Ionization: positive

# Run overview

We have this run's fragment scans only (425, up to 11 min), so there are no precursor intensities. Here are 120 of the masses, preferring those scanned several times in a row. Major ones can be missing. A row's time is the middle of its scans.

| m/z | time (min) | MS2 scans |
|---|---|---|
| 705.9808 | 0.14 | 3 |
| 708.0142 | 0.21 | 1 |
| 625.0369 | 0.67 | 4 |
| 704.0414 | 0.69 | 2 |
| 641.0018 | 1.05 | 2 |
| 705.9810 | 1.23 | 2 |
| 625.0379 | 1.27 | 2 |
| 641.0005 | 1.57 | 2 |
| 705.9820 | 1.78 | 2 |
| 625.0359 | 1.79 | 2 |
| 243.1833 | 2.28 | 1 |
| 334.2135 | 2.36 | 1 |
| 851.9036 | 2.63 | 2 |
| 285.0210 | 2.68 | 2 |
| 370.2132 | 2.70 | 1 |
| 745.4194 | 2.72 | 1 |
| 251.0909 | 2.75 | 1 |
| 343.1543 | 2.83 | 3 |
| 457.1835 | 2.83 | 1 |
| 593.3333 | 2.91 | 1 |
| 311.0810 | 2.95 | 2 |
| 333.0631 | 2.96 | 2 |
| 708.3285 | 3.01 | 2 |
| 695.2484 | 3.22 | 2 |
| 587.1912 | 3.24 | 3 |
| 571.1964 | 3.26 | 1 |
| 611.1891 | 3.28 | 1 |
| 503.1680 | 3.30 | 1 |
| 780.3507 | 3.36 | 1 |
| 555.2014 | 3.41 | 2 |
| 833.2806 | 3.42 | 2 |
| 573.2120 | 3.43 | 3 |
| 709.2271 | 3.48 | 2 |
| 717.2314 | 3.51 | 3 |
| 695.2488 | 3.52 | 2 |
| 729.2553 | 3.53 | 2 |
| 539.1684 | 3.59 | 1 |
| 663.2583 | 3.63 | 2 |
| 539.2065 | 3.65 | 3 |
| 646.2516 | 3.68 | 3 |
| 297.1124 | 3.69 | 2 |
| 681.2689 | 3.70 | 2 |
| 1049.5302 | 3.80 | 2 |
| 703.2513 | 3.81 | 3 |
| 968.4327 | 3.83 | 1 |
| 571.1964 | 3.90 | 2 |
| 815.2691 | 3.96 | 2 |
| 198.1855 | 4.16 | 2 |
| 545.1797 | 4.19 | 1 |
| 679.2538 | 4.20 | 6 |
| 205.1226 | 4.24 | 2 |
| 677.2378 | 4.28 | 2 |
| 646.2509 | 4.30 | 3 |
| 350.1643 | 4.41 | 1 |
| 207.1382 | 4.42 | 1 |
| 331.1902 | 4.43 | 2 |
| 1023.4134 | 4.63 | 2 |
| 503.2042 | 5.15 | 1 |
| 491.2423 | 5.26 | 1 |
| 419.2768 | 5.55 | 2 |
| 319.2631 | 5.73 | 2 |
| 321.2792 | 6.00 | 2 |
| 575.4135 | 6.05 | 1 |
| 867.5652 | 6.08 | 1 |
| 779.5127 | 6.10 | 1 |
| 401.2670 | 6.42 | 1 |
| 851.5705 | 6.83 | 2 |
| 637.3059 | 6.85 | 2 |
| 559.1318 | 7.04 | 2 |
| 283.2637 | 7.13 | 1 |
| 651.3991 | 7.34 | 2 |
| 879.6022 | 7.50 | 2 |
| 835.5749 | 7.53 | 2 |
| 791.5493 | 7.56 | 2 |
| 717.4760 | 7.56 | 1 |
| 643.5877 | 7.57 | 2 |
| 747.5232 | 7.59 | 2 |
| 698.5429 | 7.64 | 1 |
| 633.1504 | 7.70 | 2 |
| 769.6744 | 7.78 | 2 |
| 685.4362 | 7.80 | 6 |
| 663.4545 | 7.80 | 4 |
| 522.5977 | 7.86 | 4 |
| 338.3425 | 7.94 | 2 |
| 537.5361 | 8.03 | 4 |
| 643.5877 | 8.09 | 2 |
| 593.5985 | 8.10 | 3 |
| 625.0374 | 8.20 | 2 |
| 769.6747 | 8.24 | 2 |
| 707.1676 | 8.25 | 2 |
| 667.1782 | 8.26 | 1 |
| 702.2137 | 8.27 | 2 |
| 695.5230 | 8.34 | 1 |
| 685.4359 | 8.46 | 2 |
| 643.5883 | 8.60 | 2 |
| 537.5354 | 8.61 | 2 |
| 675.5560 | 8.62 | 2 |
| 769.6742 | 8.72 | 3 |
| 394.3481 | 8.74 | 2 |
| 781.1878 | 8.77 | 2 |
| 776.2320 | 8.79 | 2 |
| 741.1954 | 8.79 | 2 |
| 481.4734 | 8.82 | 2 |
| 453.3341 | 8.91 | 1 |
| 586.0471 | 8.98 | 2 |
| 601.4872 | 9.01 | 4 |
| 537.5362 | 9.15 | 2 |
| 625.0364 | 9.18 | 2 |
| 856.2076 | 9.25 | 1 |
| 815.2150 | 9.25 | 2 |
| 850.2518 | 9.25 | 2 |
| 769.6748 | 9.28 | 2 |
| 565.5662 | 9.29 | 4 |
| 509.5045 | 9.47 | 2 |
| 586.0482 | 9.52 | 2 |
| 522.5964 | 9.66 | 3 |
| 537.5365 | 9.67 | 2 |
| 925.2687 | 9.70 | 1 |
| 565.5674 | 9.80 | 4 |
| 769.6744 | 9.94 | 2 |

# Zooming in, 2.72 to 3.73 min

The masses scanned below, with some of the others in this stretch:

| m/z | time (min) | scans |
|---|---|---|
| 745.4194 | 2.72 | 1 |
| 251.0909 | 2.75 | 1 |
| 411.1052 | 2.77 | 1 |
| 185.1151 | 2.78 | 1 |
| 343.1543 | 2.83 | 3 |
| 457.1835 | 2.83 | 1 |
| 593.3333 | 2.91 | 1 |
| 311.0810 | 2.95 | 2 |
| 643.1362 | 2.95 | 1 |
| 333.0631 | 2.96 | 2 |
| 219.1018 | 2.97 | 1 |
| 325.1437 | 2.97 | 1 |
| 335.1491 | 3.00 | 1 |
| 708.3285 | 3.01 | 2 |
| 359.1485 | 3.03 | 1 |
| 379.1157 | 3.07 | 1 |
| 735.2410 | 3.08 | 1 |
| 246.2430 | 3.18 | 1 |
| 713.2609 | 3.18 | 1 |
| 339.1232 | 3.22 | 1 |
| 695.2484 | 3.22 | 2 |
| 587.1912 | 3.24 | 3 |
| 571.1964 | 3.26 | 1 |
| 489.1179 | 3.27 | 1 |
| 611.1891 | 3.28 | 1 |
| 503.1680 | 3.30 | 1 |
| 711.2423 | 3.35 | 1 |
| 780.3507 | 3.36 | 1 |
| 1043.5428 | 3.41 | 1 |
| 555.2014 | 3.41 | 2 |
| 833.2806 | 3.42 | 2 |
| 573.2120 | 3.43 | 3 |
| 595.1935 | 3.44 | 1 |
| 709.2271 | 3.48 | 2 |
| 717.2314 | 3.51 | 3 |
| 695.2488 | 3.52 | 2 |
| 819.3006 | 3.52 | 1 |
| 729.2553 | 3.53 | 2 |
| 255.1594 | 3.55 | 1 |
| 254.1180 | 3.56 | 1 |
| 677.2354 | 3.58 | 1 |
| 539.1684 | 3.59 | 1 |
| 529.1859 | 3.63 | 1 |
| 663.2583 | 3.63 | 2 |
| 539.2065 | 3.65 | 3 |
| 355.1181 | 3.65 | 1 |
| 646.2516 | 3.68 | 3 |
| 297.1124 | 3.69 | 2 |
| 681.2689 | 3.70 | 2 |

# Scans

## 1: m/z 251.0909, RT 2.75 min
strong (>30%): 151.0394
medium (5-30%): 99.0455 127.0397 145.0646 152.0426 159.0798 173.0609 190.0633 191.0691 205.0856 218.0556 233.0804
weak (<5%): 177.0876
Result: Ion C13H15O5+, likely [M+H]+ of C13H14O5; structure open. (p = 0.78).
Chance of each structure for C13H14O5 [M+H]+:
6-(2,4-dihydroxyl-5-methylphenyl)-6-oxo-2-hexenoic acid, Cc1cc(C(=O)CCC=CC(=O)O)c(O)cc1O 0.08
COc1cc(C2(O)OC(=O)C(C)=C2C)ccc1O 0.05
C=C(C(=O)O)C(C)C(=O)c1ccc(O)c(OC)c1 (in silico) 0.04
not listed 0.83
Peaks:
m/z 127.0397 C6H7O3+
m/z 145.0646 C10H9O+
m/z 151.0394 C8H7O3+
m/z 159.0798 C11H11O+
m/z 190.0633 C11H10O3+•
m/z 205.0856 C12H13O3+
m/z 233.0804 C13H13O4+

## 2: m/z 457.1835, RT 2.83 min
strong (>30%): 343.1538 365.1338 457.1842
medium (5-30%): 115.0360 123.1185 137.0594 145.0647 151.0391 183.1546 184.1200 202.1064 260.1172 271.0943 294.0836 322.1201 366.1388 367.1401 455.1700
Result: Ion C23H30NaO8+, likely [M+Na]+ of C23H30O8; structure open.

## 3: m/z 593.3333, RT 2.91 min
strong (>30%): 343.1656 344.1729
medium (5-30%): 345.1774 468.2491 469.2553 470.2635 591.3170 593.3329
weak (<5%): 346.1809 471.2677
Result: Ion C33H45N4O6+, likely [M+H]+ of C33H44N4O6; structure open. (p = 0.88). Class: Tetrapyrroles and derivatives.
Chance of each structure for C33H44N4O6 [M+H]+:
CCC1=C(C)C(=O)NC1CC1=NC(=Cc2[nH]c(CC3NC(=O)C(CC)C3C)c(C)c2CCC(=O)O)C(CCC(=O)O)=C1C (in silico) 0.12
CCC=C(C)C(Cc1[nH]c(C=C2N=C(CC3NC(=O)C(C)=C3CC)C(C)=C2CCC(=O)O)c(CCC(=O)O)c1C)NC=O 0.04
not listed 0.84
Peaks:
m/z 343.1656 C19H23N2O4+
m/z 344.1729 C19H24N2O4+•
m/z 468.2491 C26H34N3O5+
m/z 593.3329 precursor

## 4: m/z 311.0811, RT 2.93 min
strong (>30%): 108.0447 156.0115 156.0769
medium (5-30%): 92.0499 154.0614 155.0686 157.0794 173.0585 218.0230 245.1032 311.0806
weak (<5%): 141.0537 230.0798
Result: Likely Sulfadimethoxine, COc1cc(NS(=O)(=O)c2ccc(N)cc2)nc(OC)n1 (C12H14N4O4S, [M+H]+). (p = 0.79). Class: Benzene and substituted derivatives.
Chance of each structure for C12H14N4O4S [M+H]+:
Sulfadimethoxine, COc1cc(NS(=O)(=O)c2ccc(N)cc2)nc(OC)n1 0.79
sulphamoprine, COc1cc(OC)nc(NS(=O)(=O)c2ccc(N)cc2)n1 0.09
Sulfadoxine, COc1ncnc(NS(=O)(=O)c2ccc(N)cc2)c1OC 0.05
not listed 0.07
Peaks:
m/z 92.0499 C6H6N+
m/z 108.0447 C6H6NO+
m/z 154.0614 C6H8N3O2+
m/z 156.0115 C6H6NO2S+
m/z 156.0769 C6H10N3O2+
m/z 218.0230 C6H8N3O4S+
m/z 245.1032 C12H13N4O2+
m/z 311.0806 precursor

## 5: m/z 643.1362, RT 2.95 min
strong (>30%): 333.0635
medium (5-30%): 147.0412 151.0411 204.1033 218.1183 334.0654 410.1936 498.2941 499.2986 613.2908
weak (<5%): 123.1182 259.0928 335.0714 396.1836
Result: Comes out with scan 4, and the two masses fit one molecule, C12H14N4O4S, as [M+H]+ there and [2M+Na]+ here. Likely Sulfadimethoxine, COc1cc(NS(=O)(=O)c2ccc(N)cc2)nc(OC)n1 (C12H14N4O4S, [2M+Na]+). (p = 0.71) Class: Benzene and substituted derivatives. Another ion of the same compound would help confirm this.

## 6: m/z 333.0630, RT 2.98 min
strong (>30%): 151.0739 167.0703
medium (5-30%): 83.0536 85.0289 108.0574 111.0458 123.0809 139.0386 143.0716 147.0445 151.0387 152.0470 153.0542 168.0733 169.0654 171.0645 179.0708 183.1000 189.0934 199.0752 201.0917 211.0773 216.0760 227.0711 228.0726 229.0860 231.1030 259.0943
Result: Appears at about the same time as scan 4, and the two masses fit one molecule, C12H14N4O4S, as [M+H]+ there and [M+Na]+ here. Without that clue: Tentatively Sulfadoxine, COc1ncnc(NS(=O)(=O)c2ccc(N)cc2)c1OC (C12H14N4O4S, [M+Na]+). This scan alone may not settle the call. (p = 0.54).
Chance of each structure for C12H14N4O4S [M+Na]+:
Sulfadoxine, COc1ncnc(NS(=O)(=O)c2ccc(N)cc2)c1OC 0.54
Sulfadimethoxine, COc1cc(NS(=O)(=O)c2ccc(N)cc2)nc(OC)n1 0.04
not listed 0.42
Peaks:
m/z 85.0289 C4H5O2+
m/z 123.0809 C8H11O+
m/z 139.0386 C7H7O3+
m/z 143.0716 C8H10NNa+•
m/z 147.0445 C9H7O2+
m/z 151.0387 C8H7O3+
m/z 152.0470 C9H7NNa+
m/z 153.0542 C8H9O3+
m/z 167.0703 C9H11O3+
m/z 179.0708 C10H11O3+

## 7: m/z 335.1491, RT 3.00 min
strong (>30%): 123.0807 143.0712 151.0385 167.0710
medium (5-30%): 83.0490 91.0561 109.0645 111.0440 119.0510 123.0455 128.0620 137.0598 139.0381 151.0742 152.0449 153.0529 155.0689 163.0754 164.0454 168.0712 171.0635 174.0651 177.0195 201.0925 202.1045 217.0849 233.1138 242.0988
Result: Ion C18H23O6+, likely [M+H]+ of C18H22O6; structure open. This scan alone may not settle the call. (p = 0.82).
Peaks:
m/z 83.0490 C5H7O+
m/z 109.0645 C7H9O+
m/z 111.0440 C6H7O2+
m/z 123.0807 C8H11O+
m/z 137.0598 C8H9O2+
m/z 143.0712 C7H11O3+
m/z 151.0385 C8H7O3+
m/z 163.0754 C10H11O2+
m/z 167.0710 C9H11O3+

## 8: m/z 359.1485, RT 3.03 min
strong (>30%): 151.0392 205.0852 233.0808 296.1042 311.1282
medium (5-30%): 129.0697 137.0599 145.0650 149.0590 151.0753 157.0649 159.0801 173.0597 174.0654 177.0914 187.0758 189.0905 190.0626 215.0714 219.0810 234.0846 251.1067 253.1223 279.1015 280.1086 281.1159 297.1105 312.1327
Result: Ion C20H23O6+, likely [M+H]+ of C20H22O6; structure open. (p = 0.83).
Chance of each structure for C20H22O6 [M+H]+:
pinoresinol, COc1cc(C2OCC3C(c4ccc(O)c(OC)c4)OCC23)ccc1O 0.13
COc1cc(C(=O)C2COC(c3ccc(O)c(OC)c3)C2C)ccc1O 0.07
not listed 0.80
Peaks:
m/z 129.0697 C10H9+
m/z 137.0599 C8H9O2+
m/z 145.0650 C10H9O+
m/z 149.0590 C9H9O2+
m/z 151.0392 C8H7O3+
m/z 151.0753 C9H11O2+
m/z 157.0649 C11H9O+
m/z 159.0801 C11H11O+
m/z 173.0597 C11H9O2+
m/z 177.0914 C11H13O2+
m/z 187.0758 C12H11O2+
m/z 189.0905 C12H13O2+
m/z 190.0626 C11H10O3+•
m/z 205.0852 C12H13O3+
m/z 215.0714 C13H11O3+
m/z 233.0808 C13H13O4+
m/z 251.1067 C17H15O2+
m/z 253.1223 C17H17O2+
m/z 279.1015 C18H15O3+
m/z 296.1042 C18H16O4+•
m/z 311.1282 C19H19O4+

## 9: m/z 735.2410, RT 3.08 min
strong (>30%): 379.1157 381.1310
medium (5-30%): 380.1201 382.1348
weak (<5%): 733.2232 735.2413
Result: Best ion formula, uncertain: C40H40NaO12+. (p = 0.76).
Peaks:
m/z 379.1157 C20H20NaO6+
m/z 381.1310 C20H22NaO6+
m/z 735.2413 precursor

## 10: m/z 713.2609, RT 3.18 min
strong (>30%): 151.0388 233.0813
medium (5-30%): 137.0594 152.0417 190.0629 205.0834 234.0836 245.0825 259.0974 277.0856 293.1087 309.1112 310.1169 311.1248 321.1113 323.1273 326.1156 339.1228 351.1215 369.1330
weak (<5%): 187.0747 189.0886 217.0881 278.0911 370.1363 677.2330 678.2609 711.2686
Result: Best ion formula, uncertain: C40H41O12+. (p = 0.59).
Peaks:
m/z 137.0594 C8H9O2+
m/z 151.0388 C8H7O3+
m/z 187.0747 C12H11O2+
m/z 233.0813 C13H13O4+
m/z 259.0974 C15H15O4+
m/z 277.0856 C18H13O3+
m/z 323.1273 C20H19O4+
m/z 339.1228 C20H19O5+
m/z 369.1330 C21H21O6+

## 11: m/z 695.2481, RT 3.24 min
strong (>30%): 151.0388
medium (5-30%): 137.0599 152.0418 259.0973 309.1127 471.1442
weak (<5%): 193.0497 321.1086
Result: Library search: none. No confident formula. By mass alone: 151.0388 C8H7O3+, 137.0599 C8H9O2+.

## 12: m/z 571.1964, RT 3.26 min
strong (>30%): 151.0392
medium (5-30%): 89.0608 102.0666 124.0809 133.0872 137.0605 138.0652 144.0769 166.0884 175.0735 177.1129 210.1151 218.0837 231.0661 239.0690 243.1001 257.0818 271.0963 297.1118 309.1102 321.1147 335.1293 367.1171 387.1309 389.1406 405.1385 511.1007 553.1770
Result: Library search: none. No confident formula. By mass alone: 144.0769 C5H10N3O2+, 102.0666 C3H8N3O+.

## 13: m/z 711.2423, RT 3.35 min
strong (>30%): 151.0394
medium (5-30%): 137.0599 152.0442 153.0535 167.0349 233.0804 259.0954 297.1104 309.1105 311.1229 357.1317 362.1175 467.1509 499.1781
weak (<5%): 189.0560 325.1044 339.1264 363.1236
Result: Best ion formula, uncertain: C40H39O12+. This scan alone may not settle the call. (p = 0.78).
Peaks:
m/z 137.0599 C8H9O2+
m/z 151.0394 C8H7O3+
m/z 167.0349 C8H7O4+
m/z 233.0804 C13H13O4+
m/z 363.1236 C22H19O5+

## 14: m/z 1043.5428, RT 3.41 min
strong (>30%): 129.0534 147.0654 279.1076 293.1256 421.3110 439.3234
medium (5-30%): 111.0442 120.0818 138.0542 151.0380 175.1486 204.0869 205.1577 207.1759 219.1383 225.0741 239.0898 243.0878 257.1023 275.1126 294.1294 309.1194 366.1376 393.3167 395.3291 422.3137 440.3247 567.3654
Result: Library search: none. No confident formula. By mass alone: 147.0654 C6H11O4+, 111.0442 C6H7O2+.

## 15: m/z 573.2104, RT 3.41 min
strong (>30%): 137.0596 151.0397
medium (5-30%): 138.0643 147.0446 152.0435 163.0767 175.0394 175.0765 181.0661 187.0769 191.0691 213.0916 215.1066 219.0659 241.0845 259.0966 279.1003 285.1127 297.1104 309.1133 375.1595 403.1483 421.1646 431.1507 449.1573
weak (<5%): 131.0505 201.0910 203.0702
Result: Best ion formula, uncertain: C33H33O9+. (p = 0.75).
Peaks:
m/z 137.0596 C8H9O2+
m/z 147.0446 C9H7O2+
m/z 151.0397 C8H7O3+
m/z 175.0394 C10H7O3+
m/z 201.0910 C13H13O2+
m/z 203.0702 C12H11O3+
m/z 213.0916 C14H13O2+
m/z 215.1066 C14H15O2+
m/z 219.0659 C12H11O4+
m/z 259.0966 C15H15O4+
m/z 285.1127 C17H17O4+
m/z 309.1133 C19H17O4+
m/z 375.1595 C24H23O4+
m/z 421.1646 C25H25O6+

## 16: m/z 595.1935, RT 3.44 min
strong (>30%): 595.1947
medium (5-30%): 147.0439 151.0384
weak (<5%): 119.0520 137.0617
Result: Best ion formula, uncertain: C33H32NaO9+. Another ion of the same compound would help confirm this. (p = 0.72).
Peaks:
m/z 147.0439 C9H7O2+
m/z 151.0384 C8H7O3+
m/z 595.1947 precursor

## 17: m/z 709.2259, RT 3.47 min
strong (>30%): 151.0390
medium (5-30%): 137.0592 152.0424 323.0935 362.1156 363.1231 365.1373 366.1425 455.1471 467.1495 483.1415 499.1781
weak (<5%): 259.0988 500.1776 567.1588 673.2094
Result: Ion C40H37O12+, likely [M+H]+ of C40H36O12; structure open. (p = 0.80).
Peaks:
m/z 137.0592 C8H9O2+
m/z 151.0390 C8H7O3+
m/z 362.1156 C22H18O5+•
m/z 363.1231 C22H19O5+
m/z 467.1495 C29H23O6+
m/z 673.2094 C40H33O10+

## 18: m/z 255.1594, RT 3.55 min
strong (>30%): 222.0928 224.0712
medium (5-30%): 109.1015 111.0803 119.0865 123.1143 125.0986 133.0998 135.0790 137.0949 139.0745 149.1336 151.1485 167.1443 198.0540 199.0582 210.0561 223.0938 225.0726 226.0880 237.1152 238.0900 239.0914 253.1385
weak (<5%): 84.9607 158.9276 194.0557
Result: Ion formula C14H23O4+; adduct and structure open. This scan alone may not settle the call. Some main peaks are unassigned, so the spectrum may be mixed.

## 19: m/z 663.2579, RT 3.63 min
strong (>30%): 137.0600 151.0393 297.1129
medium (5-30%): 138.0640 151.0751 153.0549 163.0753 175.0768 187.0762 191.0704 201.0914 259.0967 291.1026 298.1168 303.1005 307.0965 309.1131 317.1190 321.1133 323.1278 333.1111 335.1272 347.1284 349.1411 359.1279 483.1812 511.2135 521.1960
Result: Best ion formula, uncertain: C40H39O9+. (p = 0.59).
Peaks:
m/z 137.0600 C8H9O2+
m/z 151.0393 C8H7O3+
m/z 151.0751 C9H11O2+
m/z 153.0549 C8H9O3+
m/z 163.0753 C10H11O2+
m/z 187.0762 C12H11O2+
m/z 191.0704 C11H11O3+
m/z 201.0914 C13H13O2+
m/z 259.0967 C15H15O4+
m/z 291.1026 C19H15O3+
m/z 297.1129 C18H17O4+
m/z 307.0965 C19H15O4+
m/z 309.1131 C19H17O4+
m/z 321.1133 C20H17O4+
m/z 323.1278 C20H19O4+
m/z 335.1272 C21H19O4+
m/z 347.1284 C22H19O4+
m/z 359.1279 C23H19O4+
m/z 483.1812 C30H27O6+
m/z 511.2135 C32H31O6+
m/z 521.1960 C33H29O6+

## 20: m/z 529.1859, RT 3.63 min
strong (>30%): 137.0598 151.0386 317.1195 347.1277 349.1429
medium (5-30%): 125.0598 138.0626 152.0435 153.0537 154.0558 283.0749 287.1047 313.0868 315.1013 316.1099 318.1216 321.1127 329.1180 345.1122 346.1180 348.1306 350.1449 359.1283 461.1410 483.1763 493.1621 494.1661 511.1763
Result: Best ion formula, uncertain: C31H29O8+. (p = 0.79).
Peaks:
m/z 125.0598 C7H9O2+
m/z 137.0598 C8H9O2+
m/z 151.0386 C8H7O3+
m/z 283.0749 C20H11O2+
m/z 313.0868 C21H13O3+
m/z 315.1013 C21H15O3+
m/z 321.1127 C20H17O4+
m/z 329.1180 C22H17O3+
m/z 345.1122 C22H17O4+
m/z 347.1277 C22H19O4+
m/z 349.1429 C22H21O4+
m/z 359.1283 C23H19O4+
m/z 511.1763 C31H27O7+

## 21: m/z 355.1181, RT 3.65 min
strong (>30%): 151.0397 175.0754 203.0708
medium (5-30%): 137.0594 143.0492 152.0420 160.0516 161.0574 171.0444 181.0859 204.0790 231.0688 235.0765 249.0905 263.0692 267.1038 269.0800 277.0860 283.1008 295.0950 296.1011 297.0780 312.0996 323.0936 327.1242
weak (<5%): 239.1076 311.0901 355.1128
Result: Ion C20H19O6+, likely [M+H]+ of C20H18O6; structure open. (p = 0.85).
Chance of each structure for C20H18O6 [M+H]+:
Preussidone, COc1cc(C2=CC(=O)C(C)(c3ccc(O)c(OC)c3)C2=O)ccc1O 0.19
COc1cc(C2Oc3c(OC)cc(C=CC=O)cc3C2C=O)ccc1O 0.08
COc1cc(C=C(C=O)C(C=O)=Cc2ccc(O)c(OC)c2)ccc1O 0.05
COc1cc(-c2oc(-c3ccc(O)c(OC)c3)c(C=O)c2C)ccc1O (in silico) 0.03
not listed 0.65
Peaks:
m/z 137.0594 C8H9O2+
m/z 143.0492 C10H7O+
m/z 151.0397 C8H7O3+
m/z 171.0444 C11H7O2+
m/z 175.0754 C11H11O2+
m/z 181.0859 C10H13O3+
m/z 203.0708 C12H11O3+
m/z 235.0765 C16H11O2+
m/z 239.1076 C16H15O2+
m/z 249.0905 C17H13O2+
m/z 277.0860 C18H13O3+
m/z 312.0996 C18H16O5+•

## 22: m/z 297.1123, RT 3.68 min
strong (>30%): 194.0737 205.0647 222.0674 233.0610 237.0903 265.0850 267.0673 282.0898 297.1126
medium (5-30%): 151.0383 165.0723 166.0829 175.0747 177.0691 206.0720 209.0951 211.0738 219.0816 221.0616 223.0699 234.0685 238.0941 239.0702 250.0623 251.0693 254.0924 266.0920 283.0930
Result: Ion C18H17O4+, likely [M+H]+ of C18H16O4; structure open. (p = 0.78).
Chance of each structure for C18H16O4 [M+H]+:
5-(4-hydroxy-3-methoxyphenyl)-3-methoxynaphthalen-2-ol, COc1cc(-c2cccc3cc(O)c(OC)cc23)ccc1O 0.37
Dehydroxymethylailanthoidol, C=Cc1cc(OC)c2oc(-c3ccc(O)c(OC)c3)cc2c1 0.11
8-(4-hydroxy-3-methoxyphenyl)-3-methoxynaphthalen-2-ol, COc1cc(-c2cccc3cc(OC)c(O)cc23)ccc1O 0.09
COc1ccc(C=Cc2cc(OC)c3ccoc3c2)cc1O 0.05
COc1ccc(C=Cc2cc(OC)c3occc3c2)cc1O 0.05
not listed 0.33
Peaks:
m/z 151.0383 C8H7O3+
m/z 175.0747 C11H11O2+
m/z 177.0691 C14H9+
m/z 194.0737 C14H10O+•
m/z 205.0647 C15H9O+
m/z 219.0816 C16H11O+
m/z 222.0674 C15H10O2+•
m/z 234.0685 C16H10O2+•
m/z 237.0903 C16H13O2+
m/z 239.0702 C15H11O3+
m/z 250.0623 C16H10O3+•
m/z 282.0898 C17H14O4+•
m/z 297.1126 precursor

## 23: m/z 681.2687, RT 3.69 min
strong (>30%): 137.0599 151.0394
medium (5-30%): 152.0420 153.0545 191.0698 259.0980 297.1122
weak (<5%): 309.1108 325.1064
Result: Tentatively Ramonanin B, (rel)-, C=C1C(c2ccc(O)c(OC)c2)OC(c2ccc(O)c(OC)c2)C12CCC1=C(C2)C(c2ccc(O)c(OC)c2)OC1c1ccc(O)c(OC)c1 (C40H40O10, [M+H]+). (p = 0.69).
Chance of each structure for C40H40O10 [M+H]+:
Ramonanin B, (rel)-, C=C1C(c2ccc(O)c(OC)c2)OC(c2ccc(O)c(OC)c2)C12CCC1=C(C2)C(c2ccc(O)c(OC)c2)OC1c1ccc(O)c(OC)c1 0.69
not listed 0.31
Peaks:
m/z 137.0599 C8H9O2+
m/z 151.0394 C8H7O3+
m/z 153.0545 C8H9O3+
m/z 191.0698 C11H11O3+
m/z 297.1122 C18H17O4+
m/z 325.1064 C19H17O5+

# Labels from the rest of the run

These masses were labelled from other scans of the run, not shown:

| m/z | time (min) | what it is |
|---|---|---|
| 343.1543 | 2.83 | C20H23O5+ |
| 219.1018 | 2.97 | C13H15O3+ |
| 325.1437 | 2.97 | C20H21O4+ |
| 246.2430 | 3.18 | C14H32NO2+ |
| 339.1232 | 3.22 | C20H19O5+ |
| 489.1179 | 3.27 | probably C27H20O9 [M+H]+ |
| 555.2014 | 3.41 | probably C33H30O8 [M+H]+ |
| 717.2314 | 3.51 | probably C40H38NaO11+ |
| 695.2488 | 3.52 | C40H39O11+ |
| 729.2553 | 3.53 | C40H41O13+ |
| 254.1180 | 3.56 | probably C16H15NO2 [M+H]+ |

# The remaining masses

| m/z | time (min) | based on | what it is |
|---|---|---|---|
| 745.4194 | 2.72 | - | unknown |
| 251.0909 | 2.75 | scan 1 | probably C13H14O5 [M+H]+ |
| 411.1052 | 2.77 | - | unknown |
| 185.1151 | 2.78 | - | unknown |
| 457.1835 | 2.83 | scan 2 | probably C23H30O8 [M+Na]+ |
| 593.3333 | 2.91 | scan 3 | probably C33H44N4O6 [M+H]+ |
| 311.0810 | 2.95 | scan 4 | likely Sulfadimethoxine, C12H14N4O4S [M+H]+, often an added standard |
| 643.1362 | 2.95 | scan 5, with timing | probably [2M+Na]+ of the molecule that gives 311.0810 (likely Sulfadimethoxine), often an added standard |
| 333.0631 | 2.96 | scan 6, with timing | tentatively Sulfadoxine, C12H14N4O4S [M+Na]+, often an added standard, though it may just be [M+Na]+ of the molecule that gives 311.0810 (likely Sulfadimethoxine), often an added standard |
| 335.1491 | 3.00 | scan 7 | probably C18H22O6 [M+H]+ |
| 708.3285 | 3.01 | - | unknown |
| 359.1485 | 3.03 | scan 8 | probably C20H22O6 [M+H]+ |
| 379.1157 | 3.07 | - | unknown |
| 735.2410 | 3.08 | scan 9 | tentatively C40H40NaO12+ |
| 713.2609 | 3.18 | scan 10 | tentatively C40H41O12+ |
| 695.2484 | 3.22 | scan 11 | unknown |
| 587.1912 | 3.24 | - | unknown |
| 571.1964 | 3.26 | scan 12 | unknown |
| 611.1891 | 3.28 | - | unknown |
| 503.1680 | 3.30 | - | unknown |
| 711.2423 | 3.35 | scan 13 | tentatively C40H39O12+ |
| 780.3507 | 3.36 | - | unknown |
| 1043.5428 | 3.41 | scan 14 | unknown |
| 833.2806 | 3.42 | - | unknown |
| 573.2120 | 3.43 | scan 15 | tentatively C33H33O9+ |
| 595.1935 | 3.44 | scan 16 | tentatively C33H32NaO9+ |
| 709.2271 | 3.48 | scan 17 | probably C40H36O12 [M+H]+ |
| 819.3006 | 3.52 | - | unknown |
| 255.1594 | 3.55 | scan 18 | probably C14H23O4+ (the spectrum may be mixed) |
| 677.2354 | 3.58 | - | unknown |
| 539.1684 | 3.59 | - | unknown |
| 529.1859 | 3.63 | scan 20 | tentatively C31H29O8+ |
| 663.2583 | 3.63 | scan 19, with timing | probably [M+H-H2O]+ of the molecule that gives 681.2689 (tentatively Ramonanin B, (rel)-) |
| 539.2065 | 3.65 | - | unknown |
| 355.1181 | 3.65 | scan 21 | probably C20H18O6 [M+H]+ |
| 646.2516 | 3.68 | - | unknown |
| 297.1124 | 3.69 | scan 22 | probably C18H16O4 [M+H]+ |
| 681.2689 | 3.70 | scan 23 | tentatively Ramonanin B, (rel)-, C40H40O10 [M+H]+ |

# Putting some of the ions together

- At 2.95 min, 2 masses probably come from one molecule, likely Sulfadimethoxine (C12H14N4O4S), often an added standard: 311.0810 [M+H]+ and 643.1362 [2M+Na]+.
- At 3.70 min, 2 masses probably come from one molecule, tentatively Ramonanin B, (rel)- (C40H40O10): 681.2689 [M+H]+ and 663.2583 [M+H-H2O]+.